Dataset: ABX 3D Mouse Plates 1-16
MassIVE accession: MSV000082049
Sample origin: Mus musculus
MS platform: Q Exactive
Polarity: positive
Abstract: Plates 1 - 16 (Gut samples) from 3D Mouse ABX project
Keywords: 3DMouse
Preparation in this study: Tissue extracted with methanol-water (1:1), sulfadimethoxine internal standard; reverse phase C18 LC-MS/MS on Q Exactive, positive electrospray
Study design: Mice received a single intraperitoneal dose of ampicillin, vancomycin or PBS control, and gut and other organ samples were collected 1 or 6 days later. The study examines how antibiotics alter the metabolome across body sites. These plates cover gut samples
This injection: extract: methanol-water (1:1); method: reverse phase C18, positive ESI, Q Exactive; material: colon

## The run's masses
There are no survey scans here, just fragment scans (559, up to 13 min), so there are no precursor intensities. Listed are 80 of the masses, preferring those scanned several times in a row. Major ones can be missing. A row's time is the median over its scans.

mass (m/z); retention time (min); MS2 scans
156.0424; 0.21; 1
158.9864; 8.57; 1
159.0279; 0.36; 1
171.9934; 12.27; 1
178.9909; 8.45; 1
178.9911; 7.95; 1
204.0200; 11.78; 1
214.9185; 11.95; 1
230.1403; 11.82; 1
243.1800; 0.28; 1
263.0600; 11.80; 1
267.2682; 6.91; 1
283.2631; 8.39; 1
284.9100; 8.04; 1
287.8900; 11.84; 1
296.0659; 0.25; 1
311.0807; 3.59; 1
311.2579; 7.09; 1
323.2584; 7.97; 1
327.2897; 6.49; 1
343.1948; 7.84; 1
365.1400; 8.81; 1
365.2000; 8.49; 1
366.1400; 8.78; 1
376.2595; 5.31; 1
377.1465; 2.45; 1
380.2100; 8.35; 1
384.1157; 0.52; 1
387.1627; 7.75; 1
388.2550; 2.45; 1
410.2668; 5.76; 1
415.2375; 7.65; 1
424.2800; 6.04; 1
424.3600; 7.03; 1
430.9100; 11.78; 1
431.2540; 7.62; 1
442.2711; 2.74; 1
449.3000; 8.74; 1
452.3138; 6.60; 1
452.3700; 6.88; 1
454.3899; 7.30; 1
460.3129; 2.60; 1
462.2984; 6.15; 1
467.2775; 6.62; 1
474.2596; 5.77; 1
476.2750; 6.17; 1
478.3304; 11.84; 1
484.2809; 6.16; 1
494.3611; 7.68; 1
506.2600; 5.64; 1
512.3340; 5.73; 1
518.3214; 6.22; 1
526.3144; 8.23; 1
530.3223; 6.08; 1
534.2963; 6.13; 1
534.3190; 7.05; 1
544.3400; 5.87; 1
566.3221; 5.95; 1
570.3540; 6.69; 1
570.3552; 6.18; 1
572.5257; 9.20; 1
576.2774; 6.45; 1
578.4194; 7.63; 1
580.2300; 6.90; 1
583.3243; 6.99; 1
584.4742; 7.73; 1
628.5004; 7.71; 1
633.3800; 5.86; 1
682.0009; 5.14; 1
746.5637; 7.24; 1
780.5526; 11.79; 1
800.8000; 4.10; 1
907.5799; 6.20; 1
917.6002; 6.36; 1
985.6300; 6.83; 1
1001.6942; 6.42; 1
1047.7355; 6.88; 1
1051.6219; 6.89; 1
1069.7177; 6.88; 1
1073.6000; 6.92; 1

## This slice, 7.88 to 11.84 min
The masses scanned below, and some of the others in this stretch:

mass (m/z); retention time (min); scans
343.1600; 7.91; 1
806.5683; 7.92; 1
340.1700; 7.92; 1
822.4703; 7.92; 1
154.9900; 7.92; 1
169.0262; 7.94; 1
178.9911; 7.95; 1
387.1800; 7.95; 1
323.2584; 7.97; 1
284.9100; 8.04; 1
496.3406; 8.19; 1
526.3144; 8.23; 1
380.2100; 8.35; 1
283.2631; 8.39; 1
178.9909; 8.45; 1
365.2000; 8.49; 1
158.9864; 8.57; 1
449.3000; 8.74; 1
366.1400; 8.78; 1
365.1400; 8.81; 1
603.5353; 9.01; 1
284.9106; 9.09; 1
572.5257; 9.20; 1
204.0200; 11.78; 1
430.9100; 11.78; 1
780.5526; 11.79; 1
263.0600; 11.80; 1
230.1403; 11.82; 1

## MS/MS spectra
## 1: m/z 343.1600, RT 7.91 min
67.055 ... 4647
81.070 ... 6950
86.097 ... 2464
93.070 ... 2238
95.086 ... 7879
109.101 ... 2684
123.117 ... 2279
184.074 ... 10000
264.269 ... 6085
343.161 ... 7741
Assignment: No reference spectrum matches. Formula: undetermined. By mass alone: 123.117 C9H15+, 109.101 C8H13+, 95.086 C7H11+, 93.070 C7H9+, 86.097 C5H12N+, 81.070 C6H9+, 67.055 C5H7+.

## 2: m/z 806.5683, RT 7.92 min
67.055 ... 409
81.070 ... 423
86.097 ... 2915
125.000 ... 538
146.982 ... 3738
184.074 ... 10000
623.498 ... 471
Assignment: Ion formula probably C44H82NNaO8P+. Confidence 0.60. Likely class: Glycerophospholipids.
Assigned peaks: m/z 67.055 C5H7+; m/z 81.070 C6H9+; m/z 86.097 C5H12N+; m/z 146.982 C2H5NaO4P+

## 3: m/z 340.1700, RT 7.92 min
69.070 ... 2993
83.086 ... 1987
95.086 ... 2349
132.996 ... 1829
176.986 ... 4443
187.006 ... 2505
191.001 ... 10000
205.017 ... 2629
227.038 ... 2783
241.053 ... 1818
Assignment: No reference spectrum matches. Formula: undetermined. By mass alone: 95.086 C7H11+, 83.086 C6H11+, 69.070 C5H9+.

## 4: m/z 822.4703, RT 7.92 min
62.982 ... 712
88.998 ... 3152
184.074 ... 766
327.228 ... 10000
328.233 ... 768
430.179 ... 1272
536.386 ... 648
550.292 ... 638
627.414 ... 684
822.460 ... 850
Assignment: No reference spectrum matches. Formula: undetermined.

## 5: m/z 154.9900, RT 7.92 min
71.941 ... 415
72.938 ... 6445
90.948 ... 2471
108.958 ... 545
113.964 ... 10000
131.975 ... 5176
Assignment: Reads as inorganic or metal-containing ion. Confidence 0.80.

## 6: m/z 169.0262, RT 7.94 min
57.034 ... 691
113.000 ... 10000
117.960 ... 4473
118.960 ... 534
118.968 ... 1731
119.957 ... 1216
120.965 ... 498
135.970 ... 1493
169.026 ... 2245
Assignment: C4H10O5P+; most likely C4H9O5P as [M+H]+. No structure assigned. Confidence 0.84. Likely class: Organic phosphoric acids and derivatives. A better scan would help confirm this.
Assigned peaks: m/z 57.034 C3H5O+; m/z 113.000 CH6O4P+; m/z 169.026 C4H10O5P+ precursor
Candidates for C4H9O5P [M+H]+, with the chance of each: methyl oxiran-2-ylmethyl hydrogen phosphate, COP(=O)(O)OCC1CO1, p=12%; COP1(=O)OCC(O)CO1, p=3%; other, p=85%

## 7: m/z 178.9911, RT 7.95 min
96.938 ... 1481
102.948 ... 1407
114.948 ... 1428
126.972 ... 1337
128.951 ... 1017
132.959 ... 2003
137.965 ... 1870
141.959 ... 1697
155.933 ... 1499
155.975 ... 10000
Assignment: Reads as inorganic or metal-containing ion. Confidence 0.80.

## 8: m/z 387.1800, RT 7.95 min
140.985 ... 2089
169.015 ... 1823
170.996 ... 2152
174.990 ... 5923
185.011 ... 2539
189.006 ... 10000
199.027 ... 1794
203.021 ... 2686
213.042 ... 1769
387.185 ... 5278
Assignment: Reads as metal adduct ion. Confidence 0.83.

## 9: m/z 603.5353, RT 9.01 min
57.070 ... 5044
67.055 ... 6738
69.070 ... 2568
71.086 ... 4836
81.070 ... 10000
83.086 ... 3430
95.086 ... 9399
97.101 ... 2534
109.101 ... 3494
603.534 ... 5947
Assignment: Ion formula probably C39H71O4+. Confidence 0.81.
Assigned peaks: m/z 57.070 C4H9+; m/z 67.055 C5H7+; m/z 69.070 C5H9+; m/z 71.086 C5H11+; m/z 81.070 C6H9+; m/z 83.086 C6H11+; m/z 95.086 C7H11+; m/z 97.101 C7H13+; m/z 109.101 C8H13+; m/z 603.534 C39H71O4+ precursor

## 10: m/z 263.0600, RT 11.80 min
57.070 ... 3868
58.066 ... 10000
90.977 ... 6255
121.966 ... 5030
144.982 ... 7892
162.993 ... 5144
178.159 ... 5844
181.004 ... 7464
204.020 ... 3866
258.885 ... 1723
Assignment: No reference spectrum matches. Formula: undetermined. By mass alone: 58.066 C3H8N+, 57.070 C4H9+.

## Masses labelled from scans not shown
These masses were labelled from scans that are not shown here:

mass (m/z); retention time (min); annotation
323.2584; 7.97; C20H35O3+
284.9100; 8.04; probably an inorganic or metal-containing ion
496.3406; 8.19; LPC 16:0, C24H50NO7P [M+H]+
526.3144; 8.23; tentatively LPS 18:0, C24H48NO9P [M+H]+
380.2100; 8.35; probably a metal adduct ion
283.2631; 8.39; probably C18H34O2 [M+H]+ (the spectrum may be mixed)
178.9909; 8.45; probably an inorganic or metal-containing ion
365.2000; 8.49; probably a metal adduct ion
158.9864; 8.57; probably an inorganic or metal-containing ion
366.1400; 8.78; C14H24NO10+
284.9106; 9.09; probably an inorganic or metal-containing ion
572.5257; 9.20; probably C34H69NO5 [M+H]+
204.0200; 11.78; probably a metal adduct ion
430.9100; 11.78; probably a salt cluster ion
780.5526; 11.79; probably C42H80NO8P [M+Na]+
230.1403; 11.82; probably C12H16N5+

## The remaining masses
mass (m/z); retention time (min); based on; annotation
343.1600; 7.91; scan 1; unknown
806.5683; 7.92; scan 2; tentatively C44H82NNaO8P+
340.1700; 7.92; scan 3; unknown
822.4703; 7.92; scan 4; unknown
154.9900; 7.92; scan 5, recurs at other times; probably an inorganic or metal-containing ion (perhaps background, or a peak's tail)
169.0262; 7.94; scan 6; probably C4H9O5P [M+H]+
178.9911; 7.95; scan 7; probably an inorganic or metal-containing ion
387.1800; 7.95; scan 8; probably a metal adduct ion
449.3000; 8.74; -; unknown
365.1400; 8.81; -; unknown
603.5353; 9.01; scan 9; tentatively C39H71O4+
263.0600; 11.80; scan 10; unknown